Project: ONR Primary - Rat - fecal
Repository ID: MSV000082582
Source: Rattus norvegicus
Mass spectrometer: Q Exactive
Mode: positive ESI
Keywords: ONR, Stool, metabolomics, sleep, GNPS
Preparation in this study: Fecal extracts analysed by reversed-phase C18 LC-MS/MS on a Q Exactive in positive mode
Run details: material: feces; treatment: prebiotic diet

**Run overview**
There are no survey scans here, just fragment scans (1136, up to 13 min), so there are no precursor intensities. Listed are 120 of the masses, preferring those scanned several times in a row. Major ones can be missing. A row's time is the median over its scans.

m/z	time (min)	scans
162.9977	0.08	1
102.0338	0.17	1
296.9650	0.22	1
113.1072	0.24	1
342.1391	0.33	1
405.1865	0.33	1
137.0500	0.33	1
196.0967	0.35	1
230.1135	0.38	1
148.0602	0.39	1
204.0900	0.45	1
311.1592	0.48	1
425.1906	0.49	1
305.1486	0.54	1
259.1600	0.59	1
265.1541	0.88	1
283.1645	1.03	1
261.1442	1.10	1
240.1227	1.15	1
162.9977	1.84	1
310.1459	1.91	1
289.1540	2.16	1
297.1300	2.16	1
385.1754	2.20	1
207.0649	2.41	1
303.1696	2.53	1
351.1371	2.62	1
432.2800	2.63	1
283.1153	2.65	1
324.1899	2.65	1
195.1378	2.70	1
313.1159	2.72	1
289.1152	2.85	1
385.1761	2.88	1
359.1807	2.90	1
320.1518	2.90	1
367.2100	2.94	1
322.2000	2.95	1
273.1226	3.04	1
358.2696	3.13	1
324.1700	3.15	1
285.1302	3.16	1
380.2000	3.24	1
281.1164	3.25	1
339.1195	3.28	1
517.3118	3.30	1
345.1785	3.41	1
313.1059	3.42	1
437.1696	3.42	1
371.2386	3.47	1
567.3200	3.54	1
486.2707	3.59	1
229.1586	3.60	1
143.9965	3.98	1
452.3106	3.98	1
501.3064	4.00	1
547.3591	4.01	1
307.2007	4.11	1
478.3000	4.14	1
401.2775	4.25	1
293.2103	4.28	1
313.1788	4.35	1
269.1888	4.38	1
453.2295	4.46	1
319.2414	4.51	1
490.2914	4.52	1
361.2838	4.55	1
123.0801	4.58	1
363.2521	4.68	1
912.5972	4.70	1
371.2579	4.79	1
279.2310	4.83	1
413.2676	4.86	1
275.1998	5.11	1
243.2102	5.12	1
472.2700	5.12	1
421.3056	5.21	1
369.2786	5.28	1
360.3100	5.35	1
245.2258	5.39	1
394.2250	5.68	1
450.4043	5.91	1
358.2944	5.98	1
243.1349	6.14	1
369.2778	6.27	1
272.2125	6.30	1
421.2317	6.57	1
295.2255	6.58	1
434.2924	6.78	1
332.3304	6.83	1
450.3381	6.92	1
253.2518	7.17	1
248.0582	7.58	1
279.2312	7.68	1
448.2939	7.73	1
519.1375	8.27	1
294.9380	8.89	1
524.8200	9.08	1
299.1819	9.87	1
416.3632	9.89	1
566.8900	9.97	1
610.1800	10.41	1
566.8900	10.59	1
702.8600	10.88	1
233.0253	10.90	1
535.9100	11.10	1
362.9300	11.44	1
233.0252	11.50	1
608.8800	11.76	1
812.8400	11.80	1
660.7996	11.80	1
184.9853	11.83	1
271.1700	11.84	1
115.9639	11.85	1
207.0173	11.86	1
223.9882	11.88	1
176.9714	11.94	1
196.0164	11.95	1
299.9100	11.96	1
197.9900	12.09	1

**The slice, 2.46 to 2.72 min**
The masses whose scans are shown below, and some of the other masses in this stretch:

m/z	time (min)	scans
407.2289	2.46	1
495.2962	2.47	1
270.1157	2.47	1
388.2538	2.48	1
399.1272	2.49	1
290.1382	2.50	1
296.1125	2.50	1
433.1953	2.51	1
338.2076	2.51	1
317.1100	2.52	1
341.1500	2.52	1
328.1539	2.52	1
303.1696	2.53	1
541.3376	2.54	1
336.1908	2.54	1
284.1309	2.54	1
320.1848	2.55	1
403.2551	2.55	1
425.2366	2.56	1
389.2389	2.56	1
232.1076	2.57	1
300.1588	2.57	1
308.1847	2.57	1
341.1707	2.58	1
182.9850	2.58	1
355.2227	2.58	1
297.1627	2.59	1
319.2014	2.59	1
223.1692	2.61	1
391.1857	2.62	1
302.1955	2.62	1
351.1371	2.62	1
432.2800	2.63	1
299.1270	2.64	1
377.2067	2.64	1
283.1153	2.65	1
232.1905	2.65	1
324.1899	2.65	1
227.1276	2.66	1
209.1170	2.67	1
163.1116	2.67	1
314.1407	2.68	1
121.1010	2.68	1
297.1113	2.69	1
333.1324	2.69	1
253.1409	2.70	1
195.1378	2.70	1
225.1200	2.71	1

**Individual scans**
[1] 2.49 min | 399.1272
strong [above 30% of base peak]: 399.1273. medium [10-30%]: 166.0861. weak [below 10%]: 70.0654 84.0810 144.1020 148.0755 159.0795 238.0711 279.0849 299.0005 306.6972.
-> Tentatively Riboflavin, Cc1cc2nc3c(=O)[nH]c(=O)nc-3n(CC(O)C(O)C(O)CO)c2cc1C (C17H20N4O6, [M+Na]+). A better scan would help confirm this. (p = 0.59).
Chance of each structure for C17H20N4O6 [M+Na]+:
- 59% Riboflavin, Cc1cc2nc3c(=O)[nH]c(=O)nc-3n(CC(O)C(O)C(O)CO)c2cc1C
- 41% something else
Peaks:
- 70.0654 C4H8N+
- 84.0810 C5H10N+
- 144.1020 C7H14NO2+
- 148.0755 C9H10NO+
- 159.0795 C11H11O+
- 166.0861 C9H12NO2+
- 238.0711 C11H12NO5+
- 399.1273 precursor

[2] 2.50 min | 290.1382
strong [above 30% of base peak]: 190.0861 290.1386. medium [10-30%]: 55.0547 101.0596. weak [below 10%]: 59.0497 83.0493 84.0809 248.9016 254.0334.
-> Tentative composition C16H20NO4+. (p = 0.74).
Peaks:
- 55.0547 C4H7+
- 59.0497 C3H7O+
- 83.0493 C5H7O+
- 84.0809 C5H10N+
- 101.0596 C5H9O2+
- 190.0861 C11H12NO2+
- 290.1386 precursor

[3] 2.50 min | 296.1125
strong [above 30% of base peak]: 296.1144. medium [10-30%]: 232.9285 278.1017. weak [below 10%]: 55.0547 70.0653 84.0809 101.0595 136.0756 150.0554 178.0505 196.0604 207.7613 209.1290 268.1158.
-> Tentative composition C14H18NO6+. (p = 0.65).
Peaks:
- 55.0547 C4H7+
- 70.0653 C4H8N+
- 84.0809 C5H10N+
- 101.0595 C5H9O2+
- 136.0756 C8H10NO+
- 150.0554 C8H8NO2+
- 178.0505 C9H8NO3+
- 196.0604 C9H10NO4+
- 278.1017 C14H16NO5+ (H2O lost)
- 296.1144 precursor

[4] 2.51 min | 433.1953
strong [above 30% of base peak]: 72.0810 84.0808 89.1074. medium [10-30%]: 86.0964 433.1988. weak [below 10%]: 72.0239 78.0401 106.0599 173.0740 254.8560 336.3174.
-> Small ions: 89.1074 C4H13N2+, 86.0964 C5H12N+, 84.0808 C5H10N+, 72.0810 C4H10N+. Formula: undetermined. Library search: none.

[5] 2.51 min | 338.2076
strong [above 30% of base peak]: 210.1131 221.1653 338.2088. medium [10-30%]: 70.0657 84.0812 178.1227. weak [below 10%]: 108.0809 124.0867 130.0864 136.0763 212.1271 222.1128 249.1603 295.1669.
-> Small ions: 136.0763 C8H10NO+, 130.0864 C6H12NO2+, 124.0867 C6H10N3+, 108.0809 C7H10N+, 84.0812 C5H10N+, 70.0657 C4H8N+. Ranked ion formulas (unconfirmed): C17H28N3O4+, score 0.30. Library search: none.

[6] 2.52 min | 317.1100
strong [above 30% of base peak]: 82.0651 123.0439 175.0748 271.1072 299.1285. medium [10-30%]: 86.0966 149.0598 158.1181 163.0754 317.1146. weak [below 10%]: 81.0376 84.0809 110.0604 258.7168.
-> Small ions: 158.1181 C8H16NO2+, 110.0604 C6H8NO+, 86.0966 C5H12N+, 84.0809 C5H10N+, 82.0651 C5H8N+. Formula: undetermined. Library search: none.

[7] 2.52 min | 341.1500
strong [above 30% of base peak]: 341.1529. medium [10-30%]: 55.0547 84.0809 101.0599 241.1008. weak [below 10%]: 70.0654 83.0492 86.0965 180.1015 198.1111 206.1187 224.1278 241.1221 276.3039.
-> Small ions: 101.0599 C5H9O2+, 86.0965 C5H12N+, 84.0809 C5H10N+, 83.0492 C5H7O+, 70.0654 C4H8N+, 55.0547 C4H7+. Formula: undetermined. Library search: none.

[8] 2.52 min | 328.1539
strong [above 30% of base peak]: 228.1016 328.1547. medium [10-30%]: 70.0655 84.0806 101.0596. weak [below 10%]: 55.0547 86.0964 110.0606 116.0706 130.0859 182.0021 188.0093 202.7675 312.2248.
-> Composition C19H22NO4+; not identified further. (p = 0.98).
Chance of each structure for C19H22NO4 [M]+:
- 17% COc1cc(C=Cc2cccc[n+]2CCCCC(=O)O)ccc1O
- 9% COc1cc(C=Cc2cc[n+](CCCCC(=O)O)cc2)ccc1O
- 74% something else
Peaks:
- 55.0547 C4H7+
- 70.0655 C4H8N+
- 84.0806 C5H10N+
- 86.0964 C5H12N+
- 101.0596 C5H9O2+
- 110.0606 C6H8NO+
- 116.0706 C5H10NO2+
- 130.0859 C6H12NO2+
- 228.1016 C14H14NO2+
- 328.1547 precursor

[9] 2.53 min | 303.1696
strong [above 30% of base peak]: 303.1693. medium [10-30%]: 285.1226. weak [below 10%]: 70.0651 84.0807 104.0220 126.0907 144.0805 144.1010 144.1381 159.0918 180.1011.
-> Tentative composition C17H23N2O3+. A better scan would help confirm this. (p = 0.69).
Peaks:
- 70.0651 C4H8N+
- 84.0807 C5H10N+
- 126.0907 C7H12NO+
- 144.0805 C10H10N+
- 144.1010 C7H14NO2+
- 144.1381 C8H18NO+
- 159.0918 C10H11N2+
- 180.1011 C10H14NO2+
- 303.1693 precursor

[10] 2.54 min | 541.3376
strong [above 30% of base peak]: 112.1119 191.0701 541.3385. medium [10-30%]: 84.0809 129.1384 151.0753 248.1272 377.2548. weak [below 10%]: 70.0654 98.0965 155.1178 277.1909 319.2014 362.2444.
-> C30H45N4O5+; most likely C30H44N4O5 as [M+H]+. No structure assigned. (p = 0.90).
Peaks:
- 84.0809 C5H10N+
- 112.1119 C7H14N+
- 129.1384 C7H17N2+
- 151.0753 C9H11O2+
- 191.0701 C11H11O3+
- 248.1272 C14H18NO3+
- 277.1909 C16H25N2O2+
- 362.2444 C20H32N3O3+
- 377.2548 C20H33N4O3+
- 541.3385 precursor

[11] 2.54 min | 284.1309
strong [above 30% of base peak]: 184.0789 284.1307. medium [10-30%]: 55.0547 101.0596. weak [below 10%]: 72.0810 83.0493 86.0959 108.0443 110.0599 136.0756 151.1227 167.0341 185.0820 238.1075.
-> Ranked ion formulas (unconfirmed): C14H22NO3S+, score 0.77. If right, neutral C14H21NO3S, [M+H]+. If C14H22NO3S+: assigned ions: 184.0789 C9H14NOS+, 136.0756 C8H10NO+, 110.0599 C6H8NO+, 101.0596 C5H9O2+, 83.0493 C5H7O+, 55.0547 C4H7+. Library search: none.

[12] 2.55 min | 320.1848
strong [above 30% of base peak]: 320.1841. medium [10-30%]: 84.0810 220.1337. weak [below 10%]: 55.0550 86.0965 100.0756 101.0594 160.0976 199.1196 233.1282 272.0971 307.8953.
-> Tentative composition C18H26NO4+. (p = 0.71).
Chance of each structure for C18H25NO4 [M+H]+:
- 10% Cc1ccc(CC2(C(=O)O)CCCN2C(=O)OC(C)(C)C)cc1
- 90% something else
Peaks:
- 55.0550 C4H7+
- 84.0810 C5H10N+
- 86.0965 C5H12N+
- 100.0756 C5H10NO+
- 101.0594 C5H9O2+
- 160.0976 C7H14NO3+
- 220.1337 C13H18NO2+
- 320.1841 precursor

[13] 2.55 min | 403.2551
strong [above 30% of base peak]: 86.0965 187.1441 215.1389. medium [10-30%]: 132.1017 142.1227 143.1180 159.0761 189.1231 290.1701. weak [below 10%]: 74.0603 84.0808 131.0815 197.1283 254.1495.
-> C18H35N4O6+; most likely C18H34N4O6 as [M+H]+. No structure assigned. (p = 0.99). Likely class: Polypeptides.
Peaks:
- 74.0603 C3H8NO+
- 86.0965 C5H12N+
- 131.0815 C5H11N2O2+
- 132.1017 C6H14NO2+
- 142.1227 C8H16NO+
- 143.1180 C7H15N2O+
- 159.0761 C6H11N2O3+
- 187.1441 C9H19N2O2+
- 189.1231 C8H17N2O3+
- 215.1389 C10H19N2O3+
- 254.1495 C12H20N3O3+
- 290.1701 C12H24N3O5+

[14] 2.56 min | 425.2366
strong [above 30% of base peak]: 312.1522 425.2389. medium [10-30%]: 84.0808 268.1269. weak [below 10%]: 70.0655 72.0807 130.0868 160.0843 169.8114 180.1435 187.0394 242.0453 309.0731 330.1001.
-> Appears at about the same time as scan 13, and together they fit one molecule, C18H34N4O6, as [M+H]+ there and [M+Na]+ here. That would make the ion C18H34N4NaO6+.
Peaks:
- 70.0655 C4H8N+
- 72.0807 C4H10N+
- 84.0808 C5H10N+
- 130.0868 C6H12NO2+
- 160.0843 C7H11N3Na+
- 187.0394 C11H7O3+
- 268.1269 C10H19N3NaO4+
- 312.1522 C12H23N3NaO5+
- 425.2389 precursor

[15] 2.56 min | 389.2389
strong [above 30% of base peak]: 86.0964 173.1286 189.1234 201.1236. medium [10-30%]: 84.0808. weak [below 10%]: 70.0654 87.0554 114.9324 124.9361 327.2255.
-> C17H33N4O6+; most likely C17H32N4O6 as [M+H]+. No structure assigned. (p = 0.97).
Chance of each structure for C17H32N4O6 [M+H]+:
- 12% CC(C)CC(NC(=O)C(N)CO)C(=O)NC(CC(C)C)C(=O)NCC(=O)O (in silico)
- 3% CCC(C)C(NC(=O)C(N)CO)C(=O)NC(CC(C)C)C(=O)NCC(=O)O (in silico)
- 85% something else
Peaks:
- 70.0654 C4H8N+
- 84.0808 C5H10N+
- 86.0964 C5H12N+
- 87.0554 C3H7N2O+
- 173.1286 C8H17N2O2+
- 189.1234 C8H17N2O3+
- 201.1236 C9H17N2O3+

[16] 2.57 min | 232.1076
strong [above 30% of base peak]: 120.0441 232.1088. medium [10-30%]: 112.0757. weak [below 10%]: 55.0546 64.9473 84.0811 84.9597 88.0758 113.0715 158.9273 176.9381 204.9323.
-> Tentative composition C12H14N3O2+. A better scan would help confirm this. (p = 0.69).
Chance of each structure for C12H13N3O2 [M+H]+:
- 14% Farampator, O=C(c1ccc2nonc2c1)N1CCCCC1
- 86% something else
Peaks:
- 55.0546 C4H7+
- 84.0811 C5H10N+
- 88.0758 C4H10NO+
- 112.0757 C6H10NO+
- 113.0715 C5H9N2O+
- 120.0441 C7H6NO+
- 232.1088 precursor

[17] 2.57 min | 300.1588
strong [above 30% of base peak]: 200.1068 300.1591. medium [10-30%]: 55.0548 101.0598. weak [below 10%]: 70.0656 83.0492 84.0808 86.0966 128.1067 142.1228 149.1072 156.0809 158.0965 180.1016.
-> Composition C18H22NO3+; not identified further. (p = 0.99).
Peaks:
- 55.0548 C4H7+
- 70.0656 C4H8N+
- 83.0492 C5H7O+
- 84.0808 C5H10N+
- 86.0966 C5H12N+
- 101.0598 C5H9O2+
- 128.1067 C7H14NO+
- 142.1228 C8H16NO+
- 156.0809 C11H10N+
- 158.0965 C11H12N+
- 180.1016 C10H14NO2+
- 200.1068 C13H14NO+
- 300.1591 precursor

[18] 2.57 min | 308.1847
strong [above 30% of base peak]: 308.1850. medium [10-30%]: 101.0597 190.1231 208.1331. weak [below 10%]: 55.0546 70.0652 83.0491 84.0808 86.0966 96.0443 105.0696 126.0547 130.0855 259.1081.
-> Tentative composition C17H26NO4+. (p = 0.77).
Peaks:
- 55.0546 C4H7+
- 70.0652 C4H8N+
- 83.0491 C5H7O+
- 84.0808 C5H10N+
- 86.0966 C5H12N+
- 96.0443 C5H6NO+
- 101.0597 C5H9O2+
- 105.0696 C8H9+
- 126.0547 C6H8NO2+
- 130.0855 C6H12NO2+
- 190.1231 C12H16NO+
- 208.1331 C12H18NO2+
- 308.1850 precursor

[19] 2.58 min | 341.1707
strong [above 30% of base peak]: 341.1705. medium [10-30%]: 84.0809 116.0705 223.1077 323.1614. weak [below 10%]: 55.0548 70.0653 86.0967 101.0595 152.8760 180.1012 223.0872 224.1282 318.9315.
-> Tentative composition C16H25N2O6+. A better scan would help confirm this. (p = 0.72).
Peaks:
- 55.0548 C4H7+
- 70.0653 C4H8N+
- 84.0809 C5H10N+
- 86.0967 C5H12N+
- 101.0595 C5H9O2+
- 116.0705 C5H10NO2+
- 180.1012 C10H14NO2+
- 223.0872 C14H11N2O+
- 223.1077 C11H15N2O3+
- 224.1282 C12H18NO3+
- 323.1614 C16H23N2O5+ (H2O lost)
- 341.1705 precursor

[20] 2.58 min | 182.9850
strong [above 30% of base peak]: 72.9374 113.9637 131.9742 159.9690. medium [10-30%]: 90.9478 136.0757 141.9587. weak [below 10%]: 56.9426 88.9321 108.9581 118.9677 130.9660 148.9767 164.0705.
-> Likely inorganic or metal-containing ion. (p = 0.80)

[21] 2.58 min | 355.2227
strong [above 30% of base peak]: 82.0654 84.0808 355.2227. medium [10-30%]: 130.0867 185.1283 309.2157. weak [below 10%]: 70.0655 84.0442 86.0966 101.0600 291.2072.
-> C18H31N2O5+; most likely C18H30N2O5 as [M+H]+. No structure assigned. A better scan would help confirm this. (p = 0.72).
Peaks:
- 70.0655 C4H8N+
- 82.0654 C5H8N+
- 84.0442 C4H6NO+
- 84.0808 C5H10N+
- 86.0966 C5H12N+
- 101.0600 C5H9O2+
- 130.0867 C6H12NO2+
- 185.1283 C9H17N2O2+
- 291.2072 C17H27N2O2+ (CH2O2 + H2O lost)
- 309.2157 C17H29N2O3+ (CH2O2 lost)
- 355.2227 precursor

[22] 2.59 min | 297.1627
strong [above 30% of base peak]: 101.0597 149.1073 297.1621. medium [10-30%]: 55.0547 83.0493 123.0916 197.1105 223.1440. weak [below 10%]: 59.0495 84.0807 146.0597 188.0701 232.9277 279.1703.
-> Small ions: 149.1073 C9H13N2+, 123.0916 C7H11N2+, 101.0597 C5H9O2+, 84.0807 C5H10N+, 83.0493 C5H7O+, 59.0495 C3H7O+, 55.0547 C4H7+. Ranked ion formulas (unconfirmed): C15H25N2O2S+, score 0.49. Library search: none.

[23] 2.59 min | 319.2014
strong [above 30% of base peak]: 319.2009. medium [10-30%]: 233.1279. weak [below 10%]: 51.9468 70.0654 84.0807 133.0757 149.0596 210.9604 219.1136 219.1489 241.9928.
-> Tentative composition C18H27N2O3+. A better scan would help confirm this. (p = 0.71).
Peaks:
- 70.0654 C4H8N+
- 84.0807 C5H10N+
- 133.0757 C8H9N2+
- 149.0596 C9H9O2+
- 219.1136 C12H15N2O2+
- 219.1489 C13H19N2O+
- 233.1279 C13H17N2O2+ (C5H10O lost)
- 319.2009 precursor

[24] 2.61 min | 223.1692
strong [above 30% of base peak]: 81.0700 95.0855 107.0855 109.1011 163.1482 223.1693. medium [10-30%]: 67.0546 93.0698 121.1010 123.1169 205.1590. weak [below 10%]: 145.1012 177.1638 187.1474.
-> Composition C14H23O2+; not identified further. (p = 1.00).
Peaks:
- 67.0546 C5H7+
- 81.0700 C6H9+
- 93.0698 C7H9+
- 95.0855 C7H11+
- 107.0855 C8H11+
- 109.1011 C8H13+
- 121.1010 C9H13+
- 123.1169 C9H15+
- 145.1012 C11H13+
- 163.1482 C12H19+ (C2H4O2 lost)
- 177.1638 C13H21+ (CH2O2 lost)
- 187.1474 C14H19+ (2 H2O lost)
- 205.1590 C14H21O+ (H2O lost)
- 223.1693 precursor

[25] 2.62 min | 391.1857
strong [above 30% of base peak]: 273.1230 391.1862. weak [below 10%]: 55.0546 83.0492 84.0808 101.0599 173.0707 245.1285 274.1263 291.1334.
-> Tentative composition C20H27N2O6+. Another ion of the same compound would help confirm this. (p = 0.52).
Peaks:
- 55.0546 C4H7+
- 83.0492 C5H7O+
- 101.0599 C5H9O2+
- 173.0707 C10H9N2O+
- 245.1285 C14H17N2O2+
- 273.1230 C15H17N2O3+
- 291.1334 C15H19N2O4+
- 391.1862 precursor

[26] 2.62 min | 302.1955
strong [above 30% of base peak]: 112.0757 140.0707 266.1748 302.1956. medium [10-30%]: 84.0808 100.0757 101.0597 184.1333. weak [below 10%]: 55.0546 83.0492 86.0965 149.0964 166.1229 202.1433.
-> C15H28NO5+; most likely C15H27NO5 as [M+H]+. No structure assigned. (p = 0.93).
Peaks:
- 55.0546 C4H7+
- 83.0492 C5H7O+
- 84.0808 C5H10N+
- 86.0965 C5H12N+
- 100.0757 C5H10NO+
- 101.0597 C5H9O2+
- 112.0757 C6H10NO+
- 140.0707 C7H10NO2+
- 149.0964 C10H13O+
- 166.1229 C10H16NO+
- 184.1333 C10H18NO2+
- 202.1433 C10H20NO3+
- 266.1748 C15H24NO3+ (2 H2O lost)
- 302.1956 precursor

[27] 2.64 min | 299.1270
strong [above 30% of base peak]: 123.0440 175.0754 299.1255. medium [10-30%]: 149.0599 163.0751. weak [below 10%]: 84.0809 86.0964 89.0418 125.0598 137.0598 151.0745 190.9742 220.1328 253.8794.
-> Small ions: 125.0598 C7H9O2+, 123.0440 C7H7O2+, 86.0964 C5H12N+, 84.0809 C5H10N+. Formula: undetermined. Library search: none.

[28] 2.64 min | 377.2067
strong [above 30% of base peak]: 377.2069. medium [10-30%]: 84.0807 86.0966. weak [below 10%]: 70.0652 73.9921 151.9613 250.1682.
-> Tentative composition C20H29N2O5+. Another ion of the same compound would help confirm this. (p = 0.55).
Peaks:
- 70.0652 C4H8N+
- 84.0807 C5H10N+
- 86.0966 C5H12N+
- 250.1682 C14H22N2O2+•
- 377.2069 precursor

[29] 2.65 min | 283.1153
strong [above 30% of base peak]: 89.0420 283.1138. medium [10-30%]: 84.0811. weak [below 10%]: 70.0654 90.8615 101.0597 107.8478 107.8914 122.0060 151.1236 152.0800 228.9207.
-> Small ions: 151.1236 C9H15N2+, 101.0597 C5H9O2+, 84.0811 C5H10N+, 70.0654 C4H8N+. Formula: undetermined. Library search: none.

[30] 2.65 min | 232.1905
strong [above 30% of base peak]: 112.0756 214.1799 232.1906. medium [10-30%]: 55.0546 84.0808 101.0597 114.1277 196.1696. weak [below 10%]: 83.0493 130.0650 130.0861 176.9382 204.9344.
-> C12H26NO3+; most likely C12H25NO3 as [M+H]+. No structure assigned. (p = 0.99).
Peaks:
- 55.0546 C4H7+
- 83.0493 C5H7O+
- 84.0808 C5H10N+
- 101.0597 C5H9O2+
- 112.0756 C6H10NO+
- 114.1277 C7H16N+
- 130.0861 C6H12NO2+
- 196.1696 C12H22NO+ (2 H2O lost)
- 214.1799 C12H24NO2+ (H2O lost)
- 232.1906 precursor

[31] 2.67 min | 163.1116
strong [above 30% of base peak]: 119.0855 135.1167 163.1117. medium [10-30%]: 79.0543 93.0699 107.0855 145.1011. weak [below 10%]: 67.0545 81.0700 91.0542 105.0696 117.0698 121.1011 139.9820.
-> Composition C11H15O+; not identified further. Possibly formed in the source. (p = 1.00).
Peaks:
- 67.0545 C5H7+ (C6H8O lost)
- 79.0543 C6H7+ (C5H8O lost)
- 81.0700 C6H9+ (C5H6O lost)
- 91.0542 C7H7+ (C4H8O lost)
- 93.0699 C7H9+ (C4H6O lost)
- 105.0696 C8H9+ (C3H6O lost)
- 107.0855 C8H11+ (C3H4O lost)
- 117.0698 C9H9+ (C2H6O lost)
- 119.0855 C9H11+ (C2H4O lost)
- 121.1011 C9H13+ (C2H2O lost)
- 135.1167 C10H15+ (CO lost)
- 145.1011 C11H13+ (H2O lost)
- 163.1117 precursor

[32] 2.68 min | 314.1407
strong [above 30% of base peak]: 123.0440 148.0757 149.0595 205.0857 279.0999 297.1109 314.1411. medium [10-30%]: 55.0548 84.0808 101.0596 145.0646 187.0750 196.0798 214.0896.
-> Tentative composition C15H24NO4S+. A better scan would help confirm this. (p = 0.80).
Peaks:
- 55.0548 C4H7+
- 84.0808 C5H10N+
- 101.0596 C5H9O2+
- 123.0440 C7H7O2+
- 145.0646 C10H9O+
- 148.0757 C9H10NO+
- 149.0595 C9H9O2+
- 187.0750 C12H11O2+
- 196.0798 C10H14NOS+
- 205.0857 C12H13O3+
- 214.0896 C10H16NO2S+
- 314.1411 precursor

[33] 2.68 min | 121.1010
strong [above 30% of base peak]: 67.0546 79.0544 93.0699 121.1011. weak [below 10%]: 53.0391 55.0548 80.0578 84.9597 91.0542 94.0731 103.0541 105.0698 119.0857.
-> Composition C9H13+; not identified further. Possibly formed in the source. (p = 1.00).
Peaks:
- 55.0548 C4H7+ (C5H6 lost)
- 67.0546 C5H7+ (C4H6 lost)
- 79.0544 C6H7+ (C3H6 lost)
- 91.0542 C7H7+ (C2H6 lost)
- 93.0699 C7H9+ (C2H4 lost)
- 121.1011 precursor

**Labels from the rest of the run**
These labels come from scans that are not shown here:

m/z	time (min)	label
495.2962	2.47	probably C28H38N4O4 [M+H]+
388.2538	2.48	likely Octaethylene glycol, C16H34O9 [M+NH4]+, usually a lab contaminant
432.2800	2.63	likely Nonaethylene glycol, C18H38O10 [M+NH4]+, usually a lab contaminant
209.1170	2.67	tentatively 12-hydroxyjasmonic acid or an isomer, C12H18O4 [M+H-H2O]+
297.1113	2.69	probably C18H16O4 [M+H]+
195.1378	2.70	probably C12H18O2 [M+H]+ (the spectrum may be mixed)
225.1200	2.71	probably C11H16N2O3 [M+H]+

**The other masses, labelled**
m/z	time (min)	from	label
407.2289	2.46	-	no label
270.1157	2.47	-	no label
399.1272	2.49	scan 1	tentatively Riboflavin, C17H20N4O6 [M+Na]+
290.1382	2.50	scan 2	tentatively C16H20NO4+
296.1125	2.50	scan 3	tentatively C14H18NO6+
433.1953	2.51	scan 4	no label
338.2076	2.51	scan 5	no label
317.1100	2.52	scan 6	no label
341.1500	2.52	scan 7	no label
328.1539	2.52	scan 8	C19H22NO4+
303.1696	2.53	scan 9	tentatively C17H23N2O3+
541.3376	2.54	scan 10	probably C30H44N4O5 [M+H]+
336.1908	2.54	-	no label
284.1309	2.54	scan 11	no label
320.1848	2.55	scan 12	tentatively C18H26NO4+
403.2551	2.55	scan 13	probably C18H34N4O6 [M+H]+
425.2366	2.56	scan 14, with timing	probably [M+Na]+ of the molecule that gives 403.2551 (C18H34N4O6)
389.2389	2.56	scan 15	probably C17H32N4O6 [M+H]+
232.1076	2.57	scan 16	tentatively C12H14N3O2+
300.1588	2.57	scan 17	C18H22NO3+
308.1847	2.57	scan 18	tentatively C17H26NO4+
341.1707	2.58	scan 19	tentatively C16H25N2O6+
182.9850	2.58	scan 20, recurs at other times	probably an inorganic or metal-containing ion (perhaps background, or a peak's tail)
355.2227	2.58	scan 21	probably C18H30N2O5 [M+H]+
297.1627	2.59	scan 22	no label
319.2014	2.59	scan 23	tentatively C18H27N2O3+
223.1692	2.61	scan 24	C14H23O2+
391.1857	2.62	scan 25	tentatively C20H27N2O6+
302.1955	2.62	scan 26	probably C15H27NO5 [M+H]+
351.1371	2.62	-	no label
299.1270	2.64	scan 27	no label
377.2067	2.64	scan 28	tentatively C20H29N2O5+
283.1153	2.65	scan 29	no label
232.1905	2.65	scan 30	probably C12H25NO3 [M+H]+
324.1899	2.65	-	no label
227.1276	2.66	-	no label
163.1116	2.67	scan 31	C11H15O+
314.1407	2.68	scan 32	tentatively C15H24NO4S+
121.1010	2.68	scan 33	C9H13+
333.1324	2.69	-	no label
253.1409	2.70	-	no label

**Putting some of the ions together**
- At 2.55 min, 2 masses probably come from one molecule, C18H34N4O6: 403.2551 [M+H]+ and 425.2366 [M+Na]+.